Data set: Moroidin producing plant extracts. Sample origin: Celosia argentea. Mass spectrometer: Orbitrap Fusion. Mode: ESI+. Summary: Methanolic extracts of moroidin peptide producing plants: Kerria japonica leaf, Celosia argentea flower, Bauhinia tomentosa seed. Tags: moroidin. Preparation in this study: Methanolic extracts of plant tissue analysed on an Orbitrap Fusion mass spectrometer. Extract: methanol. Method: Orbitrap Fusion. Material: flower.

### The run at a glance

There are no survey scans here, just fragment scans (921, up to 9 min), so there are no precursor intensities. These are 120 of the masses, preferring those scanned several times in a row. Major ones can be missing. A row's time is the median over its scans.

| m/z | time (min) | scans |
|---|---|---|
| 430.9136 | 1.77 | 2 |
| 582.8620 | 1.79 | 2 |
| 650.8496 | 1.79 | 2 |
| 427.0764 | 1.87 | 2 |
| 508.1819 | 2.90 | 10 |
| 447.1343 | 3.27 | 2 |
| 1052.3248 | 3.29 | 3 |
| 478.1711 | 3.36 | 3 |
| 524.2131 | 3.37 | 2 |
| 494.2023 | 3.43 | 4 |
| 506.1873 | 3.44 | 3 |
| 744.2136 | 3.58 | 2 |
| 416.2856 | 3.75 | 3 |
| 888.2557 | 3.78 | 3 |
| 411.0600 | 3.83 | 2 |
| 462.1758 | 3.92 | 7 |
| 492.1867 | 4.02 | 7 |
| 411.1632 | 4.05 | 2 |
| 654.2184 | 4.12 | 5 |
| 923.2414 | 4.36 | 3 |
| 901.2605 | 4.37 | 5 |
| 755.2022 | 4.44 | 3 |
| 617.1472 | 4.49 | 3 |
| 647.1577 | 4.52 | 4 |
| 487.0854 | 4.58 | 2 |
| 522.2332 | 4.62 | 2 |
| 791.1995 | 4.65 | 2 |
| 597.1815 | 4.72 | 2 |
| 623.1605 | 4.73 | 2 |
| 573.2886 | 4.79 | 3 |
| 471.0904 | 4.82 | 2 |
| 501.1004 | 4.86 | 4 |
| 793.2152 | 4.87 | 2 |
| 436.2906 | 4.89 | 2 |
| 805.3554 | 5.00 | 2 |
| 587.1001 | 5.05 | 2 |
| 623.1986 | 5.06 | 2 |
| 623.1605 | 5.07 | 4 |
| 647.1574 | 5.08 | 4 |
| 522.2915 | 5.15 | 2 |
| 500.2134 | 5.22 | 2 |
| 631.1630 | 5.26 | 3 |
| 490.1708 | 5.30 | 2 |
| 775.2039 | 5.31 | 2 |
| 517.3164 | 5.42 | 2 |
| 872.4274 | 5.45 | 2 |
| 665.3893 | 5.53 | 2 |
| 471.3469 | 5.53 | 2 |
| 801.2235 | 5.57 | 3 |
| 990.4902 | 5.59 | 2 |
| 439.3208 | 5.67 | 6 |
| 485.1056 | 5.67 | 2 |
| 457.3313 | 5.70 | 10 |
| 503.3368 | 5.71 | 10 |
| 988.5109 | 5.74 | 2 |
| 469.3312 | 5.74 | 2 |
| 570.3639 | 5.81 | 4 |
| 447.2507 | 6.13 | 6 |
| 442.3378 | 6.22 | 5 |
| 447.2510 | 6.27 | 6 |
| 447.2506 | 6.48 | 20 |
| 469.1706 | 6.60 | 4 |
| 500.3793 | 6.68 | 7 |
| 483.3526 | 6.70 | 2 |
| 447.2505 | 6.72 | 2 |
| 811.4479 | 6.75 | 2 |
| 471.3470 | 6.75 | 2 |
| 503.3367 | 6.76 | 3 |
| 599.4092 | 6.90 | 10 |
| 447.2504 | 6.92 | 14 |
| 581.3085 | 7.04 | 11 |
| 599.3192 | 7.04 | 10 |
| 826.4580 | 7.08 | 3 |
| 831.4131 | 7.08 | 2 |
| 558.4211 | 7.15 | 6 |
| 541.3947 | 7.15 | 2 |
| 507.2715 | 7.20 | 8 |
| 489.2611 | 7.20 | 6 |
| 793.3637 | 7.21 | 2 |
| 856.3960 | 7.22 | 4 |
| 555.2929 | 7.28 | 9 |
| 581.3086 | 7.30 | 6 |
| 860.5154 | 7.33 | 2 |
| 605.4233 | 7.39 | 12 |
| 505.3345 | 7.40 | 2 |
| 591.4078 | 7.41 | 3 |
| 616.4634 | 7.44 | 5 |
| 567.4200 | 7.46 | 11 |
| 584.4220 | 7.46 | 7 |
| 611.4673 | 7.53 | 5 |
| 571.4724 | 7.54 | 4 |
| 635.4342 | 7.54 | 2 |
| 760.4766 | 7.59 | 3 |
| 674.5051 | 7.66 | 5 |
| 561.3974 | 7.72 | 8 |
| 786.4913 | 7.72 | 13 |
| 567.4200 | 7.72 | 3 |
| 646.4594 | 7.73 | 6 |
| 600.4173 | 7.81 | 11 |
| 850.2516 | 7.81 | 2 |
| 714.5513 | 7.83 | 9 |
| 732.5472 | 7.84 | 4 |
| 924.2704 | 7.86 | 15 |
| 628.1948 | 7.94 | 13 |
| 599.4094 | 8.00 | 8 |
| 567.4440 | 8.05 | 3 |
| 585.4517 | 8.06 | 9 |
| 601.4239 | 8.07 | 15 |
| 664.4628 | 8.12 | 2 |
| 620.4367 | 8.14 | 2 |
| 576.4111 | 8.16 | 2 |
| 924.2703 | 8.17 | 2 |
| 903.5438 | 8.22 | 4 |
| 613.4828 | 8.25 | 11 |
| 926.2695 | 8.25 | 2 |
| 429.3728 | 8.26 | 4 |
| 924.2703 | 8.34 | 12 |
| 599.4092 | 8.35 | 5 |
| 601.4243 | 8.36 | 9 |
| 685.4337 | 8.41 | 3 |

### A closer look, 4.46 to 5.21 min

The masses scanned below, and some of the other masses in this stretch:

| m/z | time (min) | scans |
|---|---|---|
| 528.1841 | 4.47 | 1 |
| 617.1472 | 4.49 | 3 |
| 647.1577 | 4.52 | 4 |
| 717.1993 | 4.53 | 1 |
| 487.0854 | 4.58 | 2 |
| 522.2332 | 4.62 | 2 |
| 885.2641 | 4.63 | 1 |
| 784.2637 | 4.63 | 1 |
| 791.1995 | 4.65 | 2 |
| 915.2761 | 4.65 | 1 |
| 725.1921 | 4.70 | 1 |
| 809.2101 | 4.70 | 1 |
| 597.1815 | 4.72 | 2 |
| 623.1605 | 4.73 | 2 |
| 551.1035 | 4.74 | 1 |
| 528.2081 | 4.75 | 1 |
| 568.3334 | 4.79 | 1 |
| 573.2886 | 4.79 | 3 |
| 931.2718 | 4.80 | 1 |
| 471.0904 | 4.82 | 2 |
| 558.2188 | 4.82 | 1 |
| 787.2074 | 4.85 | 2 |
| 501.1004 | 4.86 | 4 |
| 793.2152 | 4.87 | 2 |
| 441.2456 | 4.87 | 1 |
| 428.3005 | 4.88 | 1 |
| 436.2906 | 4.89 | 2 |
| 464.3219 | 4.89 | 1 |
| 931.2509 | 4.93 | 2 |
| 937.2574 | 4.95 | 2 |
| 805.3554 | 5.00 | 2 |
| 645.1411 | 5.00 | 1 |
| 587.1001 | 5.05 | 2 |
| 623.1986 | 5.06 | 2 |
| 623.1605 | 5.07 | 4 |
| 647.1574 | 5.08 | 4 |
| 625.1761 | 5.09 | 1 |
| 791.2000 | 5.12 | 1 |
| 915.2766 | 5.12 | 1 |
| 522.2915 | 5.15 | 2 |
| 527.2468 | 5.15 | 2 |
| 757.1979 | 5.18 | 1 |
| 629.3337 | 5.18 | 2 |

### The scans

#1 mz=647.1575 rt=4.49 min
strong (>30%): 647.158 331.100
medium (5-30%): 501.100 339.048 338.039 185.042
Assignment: Likely isorhamnetin-3-O-rutinoside, COc1cc(-c2oc3cc(O)cc(O)c3c(=O)c2OC2OC(COC3OC(C)C(O)C(O)C3O)C(O)C(O)C2O)ccc1O or a close isomer (C28H32O16, [M+Na]+). Confidence 0.88. Likely class: Flavonoids.
Peaks:
  185.042 = C6H10NaO5+
  331.100 = C12H20NaO9+
  339.048 = C16H12NaO7+
  501.100 = C22H22NaO12+
  647.158 = precursor

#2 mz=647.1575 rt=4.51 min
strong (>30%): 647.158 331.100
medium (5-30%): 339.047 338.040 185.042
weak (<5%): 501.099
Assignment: Likely isorhamnetin-3-O-rutinoside, COc1cc(-c2oc3cc(O)cc(O)c3c(=O)c2OC2OC(COC3OC(C)C(O)C(O)C3O)C(O)C(O)C2O)ccc1O or a close isomer (C28H32O16, [M+Na]+). Confidence 0.88. Likely class: Flavonoids.
Peaks:
  185.042 = C6H10NaO5+
  331.100 = C12H20NaO9+
  339.047 = C16H12NaO7+
  647.158 = precursor

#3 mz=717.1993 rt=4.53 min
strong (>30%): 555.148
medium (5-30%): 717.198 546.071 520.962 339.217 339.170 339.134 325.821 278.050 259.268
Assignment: Ion formula probably C32H38NaO17+. Confidence 0.75.
Peaks:
  339.217 = C19H31O5+
  555.148 = C26H28NaO12+
  717.198 = precursor

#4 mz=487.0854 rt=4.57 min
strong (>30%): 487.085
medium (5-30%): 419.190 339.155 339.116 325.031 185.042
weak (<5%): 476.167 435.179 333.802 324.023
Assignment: Composition C21H20NaO12+; not identified further.

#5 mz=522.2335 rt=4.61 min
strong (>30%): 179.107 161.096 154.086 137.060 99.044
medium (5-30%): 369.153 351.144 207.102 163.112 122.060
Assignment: Ion formula probably C26H36NO10+. Confidence 0.65.
Peaks:
  99.044 = C5H7O2+
  122.060 = C7H8NO+
  137.060 = C8H9O2+
  154.086 = C8H12NO2+
  161.096 = C11H13O+
  163.112 = C11H15O+
  179.107 = C11H15O2+
  207.102 = C12H15O3+
  351.144 = C18H23O7+

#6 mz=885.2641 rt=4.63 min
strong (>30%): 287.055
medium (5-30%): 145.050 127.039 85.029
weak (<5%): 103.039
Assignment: Composition C39H49O23+; not identified further. Confidence 0.98.
Peaks:
  85.029 = C4H5O2+
  103.039 = C4H7O3+
  127.039 = C6H7O3+
  145.050 = C6H9O4+
  287.055 = C15H11O6+

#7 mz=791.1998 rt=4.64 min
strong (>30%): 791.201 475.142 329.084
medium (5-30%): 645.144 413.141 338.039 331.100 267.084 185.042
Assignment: Ion C34H40NaO20+, likely [M+Na]+ of C34H40O20; structure open. Confidence 0.99.
Peaks:
  185.042 = C6H10NaO5+
  267.084 = C11H16NaO6+
  329.084 = C12H18NaO9+
  331.100 = C12H20NaO9+
  413.141 = C17H26NaO10+
  475.142 = C18H28NaO13+
  645.144 = C28H30NaO16+
  791.201 = precursor

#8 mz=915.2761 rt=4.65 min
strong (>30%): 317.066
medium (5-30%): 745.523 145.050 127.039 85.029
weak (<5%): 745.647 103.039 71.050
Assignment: Ion C40H51O24+, likely [M+H]+ of C40H50O24; structure open. Confidence 0.79.
Peaks:
  71.050 = C4H7O+
  85.029 = C4H5O2+
  103.039 = C4H7O3+
  127.039 = C6H7O3+
  145.050 = C6H9O4+
  317.066 = C16H13O7+

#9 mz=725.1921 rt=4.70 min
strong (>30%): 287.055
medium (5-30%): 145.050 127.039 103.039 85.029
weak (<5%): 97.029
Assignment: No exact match. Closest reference: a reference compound, O=c1c(OC2OC(CO)C(O)C(OC3OC(CO)C(O)C(O)C3OC3OCC(O)C(O)C3O)C2O)c(-c2ccc(O)cc2)oc2cc(O)cc(O)c12 ([M+H]+ 743.2029), shifted by -18.0106 (-H2O). 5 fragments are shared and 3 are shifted. Ion formula C32H37O19+. Probably water lost: an anhydro form, or an in-source dehydration ion of the same compound; the site is not known. Treat the relationship as a lead only.
Peaks:
  85.029 = C4H5O2+
  97.029 = C5H5O2+
  127.039 = C6H7O3+
  145.050 = C6H9O4+
  287.055 = C15H11O6+

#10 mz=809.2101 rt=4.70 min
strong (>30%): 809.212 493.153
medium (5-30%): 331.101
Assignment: Ion C34H42NaO21+, likely [M+Na]+ of C34H42O21; structure open. Confidence 0.74.
Peaks:
  331.101 = C12H20NaO9+
  493.153 = C18H30NaO14+
  809.212 = precursor
Structure candidates for C34H42O21 [M+Na]+, most likely first:
  COc1cc(-c2oc3cc(OC4OC(COC5OC(C)C(O)C(O)C5O)C(O)C(O)C4O)cc(O)c3c(=O)c2OC2OC(CO)C(O)C(O)C2O)ccc1O (0.08)
  COc1cc(-c2oc3cc(O)cc(O)c3c(=O)c2OC2OC(COC3OC(C)C(O)C(OC4OC(CO)C(O)C(O)C4O)C3O)C(O)C(O)C2O)ccc1O (0.08)
  Isorhamnetin 3-(4Rha-galactosylrobinobioside), COc1cc(-c2oc3cc(O)cc(O)c3c(=O)c2OC2OC(COC3OC(C)C(OC4OC(CO)C(O)C(O)C4O)C(O)C3O)C(O)C(O)C2O)ccc1O (0.07)
  COc1cc(-c2oc3cc(O)cc(O)c3c(=O)c2OC2OC(CO)C(OC3OC(C)C(OC4OC(CO)C(O)C(O)C4O)C(O)C3O)C(O)C2O)ccc1O (in silico) (0.04)
  something else (0.73)

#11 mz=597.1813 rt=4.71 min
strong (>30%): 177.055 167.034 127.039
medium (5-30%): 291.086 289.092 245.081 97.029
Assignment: [M+H]+ of C27H32O15; a weak lead is COc1cc(C=CC(=O)OCC2(O)COC(OCC3OC(Oc4c(C)occc4=O)C(O)C(O)C3O)C2O)ccc1O or something close to it. Confidence 0.52. Likely class: Cinnamic acids and derivatives.
Peaks:
  97.029 = C5H5O2+
  127.039 = C6H7O3+
  167.034 = C8H7O4+
  177.055 = C10H9O3+
  245.081 = C14H13O4+
  289.092 = C12H17O8+
  291.086 = C15H15O6+
Structure candidates for C27H32O15 [M+H]+, most likely first:
  COc1cc(C=CC(=O)OCC2(O)COC(OCC3OC(Oc4c(C)occc4=O)C(O)C(O)C3O)C2O)ccc1O (0.39)
  something else (0.61)

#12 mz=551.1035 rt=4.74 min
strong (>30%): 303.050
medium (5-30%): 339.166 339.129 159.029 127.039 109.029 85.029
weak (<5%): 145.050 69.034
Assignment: [M+H]+ of Quercetin 3-O-malonylglucoside (C24H22O15); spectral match. O=C(O)CC(=O)OCC1OC(Oc2c(-c3ccc(O)c(O)c3)oc3cc(O)cc(O)c3c2=O)C(O)C(O)C1O Isomers are not excluded.
Peaks:
  69.034 = C4H5O+
  85.029 = C4H5O2+
  109.029 = C6H5O2+
  127.039 = C6H7O3+
  145.050 = C6H9O4+
  159.029 = C6H7O5+
  303.050 = C15H11O7+

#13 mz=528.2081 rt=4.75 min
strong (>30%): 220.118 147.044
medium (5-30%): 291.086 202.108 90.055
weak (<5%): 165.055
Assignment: Ion C24H34NO12+, likely [M+H]+ of C24H33NO12; structure open. Confidence 0.98.
Peaks:
  90.055 = C3H8NO2+
  147.044 = C9H7O2+
  165.055 = C9H9O3+
  202.108 = C9H16NO4+
  220.118 = C9H18NO5+
  291.086 = C15H15O6+

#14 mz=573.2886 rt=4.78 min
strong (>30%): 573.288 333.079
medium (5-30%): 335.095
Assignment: Ion C26H46NaO12+, likely [M+Na]+ of C26H46O12; structure open. Confidence 0.97.
Peaks:
  333.079 = C11H18NaO10+
  335.095 = C11H20NaO10+
  573.288 = precursor

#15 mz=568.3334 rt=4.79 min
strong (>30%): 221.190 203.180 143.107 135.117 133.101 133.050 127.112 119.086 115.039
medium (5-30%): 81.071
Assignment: Appears at about the same time as scan 14, and together they fit one molecule, C26H46O12, as [M+Na]+ there and [M+NH4]+ here. That would make the ion C26H50NO12+.
Peaks:
  81.071 = C6H9+
  115.039 = C5H7O3+
  119.086 = C9H11+
  127.112 = C8H15O+
  133.050 = C5H9O4+
  133.101 = C10H13+
  135.117 = C10H15+
  143.107 = C8H15O2+
  203.180 = C15H23+
  221.190 = C15H25O+

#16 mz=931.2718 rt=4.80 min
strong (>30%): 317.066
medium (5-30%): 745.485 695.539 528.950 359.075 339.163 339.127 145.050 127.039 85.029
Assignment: Ion C40H51O25+, likely [M+H]+ of C40H50O25; structure open. Confidence 0.89.
Peaks:
  85.029 = C4H5O2+
  127.039 = C6H7O3+
  145.050 = C6H9O4+
  317.066 = C16H13O7+

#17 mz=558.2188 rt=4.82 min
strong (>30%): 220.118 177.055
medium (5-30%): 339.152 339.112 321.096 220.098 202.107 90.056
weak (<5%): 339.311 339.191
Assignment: Ion C25H36NO13+, likely [M+H]+ of C25H35NO13; structure open. Confidence 0.96.
Peaks:
  90.056 = C3H8NO2+
  177.055 = C10H9O3+
  202.107 = C9H16NO4+
  220.098 = C12H14NO3+
  220.118 = C9H18NO5+
Structure candidates for C25H35NO13 [M+H]+, most likely first:
  COc1cc(C=CC(=O)OCC2OC(OCC(C)(C)C(O)C(=O)NCCC(=O)O)C(O)C(O)C2O)ccc1O (in silico) (0.11)
  something else (0.89)

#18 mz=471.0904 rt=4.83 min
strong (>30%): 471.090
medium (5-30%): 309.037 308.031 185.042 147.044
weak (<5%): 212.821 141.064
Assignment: Likely Kaempferol-3-O-glucoside, O=c1c(OC2OC(CO)C(O)C(O)C2O)c(-c2ccc(O)cc2)oc2cc(O)cc(O)c12 or a close isomer (C21H20O11, [M+Na]+). Confidence 0.80. Likely class: Flavonoids.
Peaks:
  147.044 = C9H7O2+
  185.042 = C6H10NaO5+
  309.037 = C15H10NaO6+
  471.090 = precursor

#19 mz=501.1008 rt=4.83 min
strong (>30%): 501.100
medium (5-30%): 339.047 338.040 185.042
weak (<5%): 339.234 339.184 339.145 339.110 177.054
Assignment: [M+Na]+ of C22H22O12; a weak lead is Isorhamnetin-3-O-glucoside, COc1cc(-c2oc3cc(O)cc(O)c3c(=O)c2OC2OC(CO)C(O)C(O)C2O)ccc1O or something close to it. Confidence 0.63. Likely class: Flavonoids.
Peaks:
  177.054 = C10H9O3+
  185.042 = C6H10NaO5+
  338.040 = C16H11NaO7+•
  339.047 = C16H12NaO7+
  501.100 = precursor

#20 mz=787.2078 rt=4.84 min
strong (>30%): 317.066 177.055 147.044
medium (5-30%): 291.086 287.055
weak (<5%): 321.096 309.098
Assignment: Composition C37H39O19+; not identified further. Confidence 0.97. Likely class: Flavonoids.
Peaks:
  147.044 = C9H7O2+
  177.055 = C10H9O3+
  287.055 = C15H11O6+
  291.086 = C15H15O6+
  309.098 = C15H17O7+
  317.066 = C16H13O7+

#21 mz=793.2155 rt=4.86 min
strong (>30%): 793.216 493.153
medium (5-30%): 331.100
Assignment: Ion C34H42NaO20+, likely [M+Na]+ of C34H42O20; structure open. Confidence 0.98. Likely class: Flavonoids.
Peaks:
  331.100 = C12H20NaO9+
  493.153 = C18H30NaO14+
  793.216 = precursor

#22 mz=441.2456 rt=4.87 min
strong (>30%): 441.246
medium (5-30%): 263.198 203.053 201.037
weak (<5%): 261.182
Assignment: Ion C21H38NaO8+, likely [M+Na]+ of C21H38O8; structure open. Confidence 0.99.
Peaks:
  201.037 = C6H10NaO6+
  203.053 = C6H12NaO6+
  261.182 = C15H26NaO2+
  263.198 = C15H28NaO2+
  441.246 = precursor

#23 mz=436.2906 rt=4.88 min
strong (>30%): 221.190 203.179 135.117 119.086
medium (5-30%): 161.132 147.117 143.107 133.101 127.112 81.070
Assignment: Appears at about the same time as scan 22, and together they fit one molecule, C21H38O8, as [M+Na]+ there and [M+NH4]+ here. That would make the ion C21H42NO8+.
Peaks:
  81.070 = C6H9+
  119.086 = C9H11+
  127.112 = C8H15O+
  133.101 = C10H13+
  135.117 = C10H15+
  143.107 = C8H15O2+
  147.117 = C11H15+
  161.132 = C12H17+
  203.179 = C15H23+
  221.190 = C15H25O+

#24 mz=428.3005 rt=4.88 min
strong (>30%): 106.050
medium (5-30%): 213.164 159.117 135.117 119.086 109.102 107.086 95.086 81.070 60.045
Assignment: Ion C23H42NO6+, likely [M+H]+ of C23H41NO6; structure open. Confidence 0.89.
Peaks:
  60.045 = C2H6NO+
  81.070 = C6H9+
  95.086 = C7H11+
  106.050 = C3H8NO3+
  107.086 = C8H11+
  109.102 = C8H13+
  119.086 = C9H11+
  135.117 = C10H15+
  159.117 = C12H15+
  213.164 = C16H21+

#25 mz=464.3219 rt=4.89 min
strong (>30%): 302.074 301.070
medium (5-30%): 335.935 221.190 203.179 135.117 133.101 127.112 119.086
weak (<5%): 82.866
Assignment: By mass alone: 135.117 C10H15+, 127.112 C8H15O+, 119.086 C9H11+.

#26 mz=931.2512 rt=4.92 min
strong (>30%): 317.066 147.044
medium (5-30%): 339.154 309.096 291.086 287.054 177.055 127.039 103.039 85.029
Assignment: Ion C43H47O23+, likely [M+H]+ of C43H46O23; structure open. Confidence 0.89. Likely class: Flavonoids.
Peaks:
  85.029 = C4H5O2+
  103.039 = C4H7O3+
  127.039 = C6H7O3+
  147.044 = C9H7O2+
  177.055 = C10H9O3+
  287.054 = C15H11O6+
  291.086 = C15H15O6+
  317.066 = C16H13O7+

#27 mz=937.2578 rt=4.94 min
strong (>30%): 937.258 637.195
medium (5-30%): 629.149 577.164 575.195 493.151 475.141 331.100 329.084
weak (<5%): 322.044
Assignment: Ion C40H50NaO24+, likely [M+Na]+ of C40H50O24; structure open. Confidence 0.95.
Peaks:
  329.084 = C12H18NaO9+
  331.100 = C12H20NaO9+
  493.151 = C27H25O9+
  575.195 = C23H36NaO15+
  637.195 = C24H38NaO18+
  937.258 = precursor

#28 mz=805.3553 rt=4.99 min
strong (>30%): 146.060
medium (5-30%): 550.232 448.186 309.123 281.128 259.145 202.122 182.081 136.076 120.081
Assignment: By mass alone: 136.076 C8H10NO+, 120.081 C8H10N+. Commonly read as 120.081 (phenylalanine immonium), though other structures fit.

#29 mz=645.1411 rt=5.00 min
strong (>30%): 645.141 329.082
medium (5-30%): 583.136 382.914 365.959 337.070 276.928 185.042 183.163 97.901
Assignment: Composition C28H30NaO16+; not identified further. Another ion of the same compound would help confirm this.

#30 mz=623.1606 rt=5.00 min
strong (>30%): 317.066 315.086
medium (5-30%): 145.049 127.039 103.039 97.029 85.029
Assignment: [M+H]+ of C28H30O16; a weak lead is COc1cc(-c2oc3cc(O)cc(O)c3c(=O)c2OC2OC(COC(=O)CC(C)(O)CC(=O)O)C(O)C(O)C2O)ccc1O or something close to it. Confidence 0.52.
Peaks:
  85.029 = C4H5O2+
  97.029 = C5H5O2+
  103.039 = C4H7O3+
  127.039 = C6H7O3+
  145.049 = C6H9O4+
  315.086 = C17H15O6+
  317.066 = C16H13O7+

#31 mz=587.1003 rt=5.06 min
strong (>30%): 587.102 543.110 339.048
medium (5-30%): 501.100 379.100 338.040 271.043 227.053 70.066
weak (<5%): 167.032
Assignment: Mass differences fit CO2 to 543.110, C3H2O3 to 501.100.

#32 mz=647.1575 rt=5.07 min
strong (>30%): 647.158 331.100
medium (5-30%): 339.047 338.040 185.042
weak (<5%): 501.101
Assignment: Likely isorhamnetin-3-O-rutinoside, COc1cc(-c2oc3cc(O)cc(O)c3c(=O)c2OC2OC(COC3OC(C)C(O)C(O)C3O)C(O)C(O)C2O)ccc1O or a close isomer (C28H32O16, [M+Na]+). Confidence 0.88. Likely class: Flavonoids.
Peaks:
  185.042 = C6H10NaO5+
  331.100 = C12H20NaO9+
  339.047 = C16H12NaO7+
  501.101 = C22H22NaO12+
  647.158 = precursor

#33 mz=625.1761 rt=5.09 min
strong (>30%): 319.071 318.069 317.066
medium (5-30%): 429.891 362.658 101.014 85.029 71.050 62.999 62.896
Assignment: Elutes with scan 32, and together they fit one molecule, C28H32O16, as [M+Na]+ there and [M+H]+ here. That would make the ion C28H33O16+.

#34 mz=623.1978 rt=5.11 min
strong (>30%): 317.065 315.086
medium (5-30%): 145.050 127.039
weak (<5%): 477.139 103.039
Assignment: [M+H]+ of C29H34O15; a weak lead is COc1ccc(-c2cc(=O)c3c(O)c(OC)c(OC4OC(CO)C(O)C(O)C4OC4OC(C)C(O)C(O)C4O)cc3o2)cc1 or something close to it. Confidence 0.61.
Peaks:
  103.039 = C4H7O3+
  127.039 = C6H7O3+
  145.050 = C6H9O4+
  315.086 = C17H15O6+
  317.065 = C16H13O7+
  477.139 = C23H25O11+

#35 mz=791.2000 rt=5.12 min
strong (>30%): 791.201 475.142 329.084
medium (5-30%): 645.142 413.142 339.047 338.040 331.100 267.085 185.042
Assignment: Ion C34H40NaO20+, likely [M+Na]+ of C34H40O20; structure open. Confidence 1.00.
Peaks:
  185.042 = C6H10NaO5+
  267.085 = C11H16NaO6+
  329.084 = C12H18NaO9+
  331.100 = C12H20NaO9+
  339.047 = C16H12NaO7+
  413.142 = C17H26NaO10+
  475.142 = C18H28NaO13+
  645.142 = C28H30NaO16+
  791.201 = precursor

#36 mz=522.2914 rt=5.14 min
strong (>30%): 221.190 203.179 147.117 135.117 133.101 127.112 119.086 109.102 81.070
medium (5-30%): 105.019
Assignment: Ion C24H44NO11+, likely [M+NH4]+ of C24H40O11; structure open. Confidence 0.95.
Peaks:
  81.070 = C6H9+
  105.019 = C3H5O4+
  109.102 = C8H13+
  119.086 = C9H11+
  127.112 = C8H15O+
  133.101 = C10H13+
  135.117 = C10H15+
  147.117 = C11H15+
  203.179 = C15H23+
  221.190 = C15H25O+

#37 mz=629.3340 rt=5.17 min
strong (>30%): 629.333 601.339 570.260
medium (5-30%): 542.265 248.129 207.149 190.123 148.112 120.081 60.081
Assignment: Ion formula probably C36H45N4O6+. Confidence 0.51.
Peaks:
  60.081 = C3H10N+
  120.081 = C8H10N+
  148.112 = C10H14N+
  190.123 = C12H16NO+
  207.149 = C12H19N2O+
  248.129 = C14H18NO3+
  542.265 = C32H36N3O5+
  570.260 = C33H36N3O6+
  601.339 = C35H45N4O5+
  629.333 = precursor

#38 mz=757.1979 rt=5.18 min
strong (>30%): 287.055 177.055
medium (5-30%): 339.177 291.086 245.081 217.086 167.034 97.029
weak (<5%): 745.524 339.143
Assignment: [M+H]+ of C36H36O18; a weak lead is COc1cc(C=CC(=O)OCC2(O)COC(OC3C(Oc4cc(O)c5c(=O)cc(-c6ccc(O)c(O)c6)oc5c4)OC(CO)C(O)C3O)C2O)ccc1O or something close to it. Confidence 0.51. Likely class: Flavonoids.
Peaks:
  97.029 = C5H5O2+
  167.034 = C8H7O4+
  177.055 = C10H9O3+
  217.086 = C13H13O3+
  245.081 = C14H13O4+
  287.055 = C15H11O6+
  291.086 = C15H15O6+
  339.143 = C17H23O7+
Structure candidates for C36H36O18 [M+H]+, most likely first:
  COc1cc(C=CC(=O)OCC2(O)COC(OC3C(Oc4cc(O)c5c(=O)cc(-c6ccc(O)c(O)c6)oc5c4)OC(CO)C(O)C3O)C2O)ccc1O (0.27)
  something else (0.73)

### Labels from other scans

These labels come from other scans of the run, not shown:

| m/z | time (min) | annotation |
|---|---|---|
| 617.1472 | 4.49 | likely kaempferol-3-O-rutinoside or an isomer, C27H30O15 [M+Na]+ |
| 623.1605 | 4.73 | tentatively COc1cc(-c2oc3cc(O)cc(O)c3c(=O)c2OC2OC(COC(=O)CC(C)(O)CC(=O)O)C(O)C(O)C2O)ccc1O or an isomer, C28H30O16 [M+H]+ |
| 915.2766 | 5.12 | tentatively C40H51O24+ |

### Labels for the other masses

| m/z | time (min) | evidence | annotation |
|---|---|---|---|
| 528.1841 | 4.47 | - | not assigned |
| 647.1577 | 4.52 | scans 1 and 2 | likely isorhamnetin-3-O-rutinoside or an isomer, C28H32O16 [M+Na]+ |
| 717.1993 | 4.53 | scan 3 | tentatively C32H38NaO17+ |
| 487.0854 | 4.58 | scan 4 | probably C21H20NaO12+ |
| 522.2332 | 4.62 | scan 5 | tentatively C26H36NO10+ |
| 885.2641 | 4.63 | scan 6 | C39H49O23+ |
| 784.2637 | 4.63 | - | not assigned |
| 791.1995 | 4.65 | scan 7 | probably C34H40O20 [M+Na]+ |
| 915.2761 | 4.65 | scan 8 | probably C40H50O24 [M+H]+ |
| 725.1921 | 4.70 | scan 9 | C32H37O19+ |
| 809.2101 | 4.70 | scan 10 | probably C34H42O21 [M+Na]+ |
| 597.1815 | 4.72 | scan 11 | tentatively COc1cc(C=CC(=O)OCC2(O)COC(OCC3OC(Oc4c(C)occc4=O)C(O)C(O)C3O)C2O)ccc1O or an isomer, C27H32O15 [M+H]+ |
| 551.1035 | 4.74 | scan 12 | putatively Quercetin 3-O-malonylglucoside or an isomer, C24H22O15 [M+H]+ |
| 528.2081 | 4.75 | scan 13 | probably C24H33NO12 [M+H]+ |
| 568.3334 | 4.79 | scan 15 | probably C26H46O12 [M+NH4]+ |
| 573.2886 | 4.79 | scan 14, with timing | probably [M+Na]+ of the molecule that gives 568.3334 (C26H46O12) |
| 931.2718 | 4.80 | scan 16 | probably C40H50O25 [M+H]+ |
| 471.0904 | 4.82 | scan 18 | likely Kaempferol-3-O-glucoside or an isomer, C21H20O11 [M+Na]+ |
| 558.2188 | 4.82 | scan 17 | probably C25H35NO13 [M+H]+ |
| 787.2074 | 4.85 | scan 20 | C37H39O19+ |
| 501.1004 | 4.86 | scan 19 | tentatively Isorhamnetin-3-O-glucoside or an isomer, C22H22O12 [M+Na]+ |
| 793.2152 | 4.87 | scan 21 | probably C34H42O20 [M+Na]+ |
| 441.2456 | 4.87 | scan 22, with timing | probably [M+Na]+ of the molecule that gives 436.2906 (C21H38O8) |
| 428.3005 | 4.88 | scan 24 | probably C23H41NO6 [M+H]+ |
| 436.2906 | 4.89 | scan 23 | probably C21H38O8 [M+NH4]+ |
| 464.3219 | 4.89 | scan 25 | not assigned |
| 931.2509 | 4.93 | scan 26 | probably C43H46O23 [M+H]+ |
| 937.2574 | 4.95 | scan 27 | probably C40H50O24 [M+Na]+ |
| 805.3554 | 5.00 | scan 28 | not assigned |
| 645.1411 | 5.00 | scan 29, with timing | probably [M+Na]+ of the molecule that gives 623.1605 (C28H30O16) |
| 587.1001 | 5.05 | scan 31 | not assigned |
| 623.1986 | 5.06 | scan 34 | tentatively COc1ccc(-c2cc(=O)c3c(O)c(OC)c(OC4OC(CO)C(O)C(O)C4OC4OC(C)C(O)C(O)C4O)cc3o2)cc1 or an isomer, C29H34O15 [M+H]+ |
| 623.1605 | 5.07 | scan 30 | tentatively COc1cc(-c2oc3cc(O)cc(O)c3c(=O)c2OC2OC(COC(=O)CC(C)(O)CC(=O)O)C(O)C(O)C2O)ccc1O or an isomer, C28H30O16 [M+H]+ |
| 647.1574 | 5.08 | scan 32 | likely isorhamnetin-3-O-rutinoside or an isomer, C28H32O16 [M+Na]+ |
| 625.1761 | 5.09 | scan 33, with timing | probably [M+H]+ of the molecule that gives 647.1574 (likely isorhamnetin-3-O-rutinoside or an isomer) |
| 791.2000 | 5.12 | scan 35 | probably C34H40O20 [M+Na]+ |
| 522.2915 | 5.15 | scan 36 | probably C24H40O11 [M+NH4]+ |
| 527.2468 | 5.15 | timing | probably [M+Na]+ of the molecule that gives 522.2915 (C24H40O11) |
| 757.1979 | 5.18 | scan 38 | tentatively COc1cc(C=CC(=O)OCC2(O)COC(OC3C(Oc4cc(O)c5c(=O)cc(-c6ccc(O)c(O)c6)oc5c4)OC(CO)C(O)C3O)C2O)ccc1O or an isomer, C36H36O18 [M+H]+ |
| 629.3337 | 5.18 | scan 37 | tentatively C36H45N4O6+ |

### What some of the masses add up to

- At 4.79 min, 2 masses probably come from one molecule, C26H46O12: 568.3334 [M+NH4]+ and 573.2886 [M+Na]+.
- At 4.89 min, 2 masses probably come from one molecule, C21H38O8: 436.2906 [M+NH4]+ and 441.2456 [M+Na]+.
- At 5.07 min, 2 masses probably come from one molecule, tentatively COc1cc(-c2oc3cc(O)cc(O)c3c(=O)c2OC2OC(COC(=O)CC(C)(O)CC(=O)O)C(O)C(O)C2O)ccc1O or an isomer (C28H30O16): 623.1605 [M+H]+ and 645.1411 [M+Na]+.
- At 5.08 min, 2 masses probably come from one molecule, likely isorhamnetin-3-O-rutinoside or an isomer (C28H32O16): 647.1574 [M+Na]+ and 625.1761 [M+H]+.
- At 5.15 min, 2 masses probably come from one molecule, C24H40O11: 522.2915 [M+NH4]+ and 527.2468 [M+Na]+.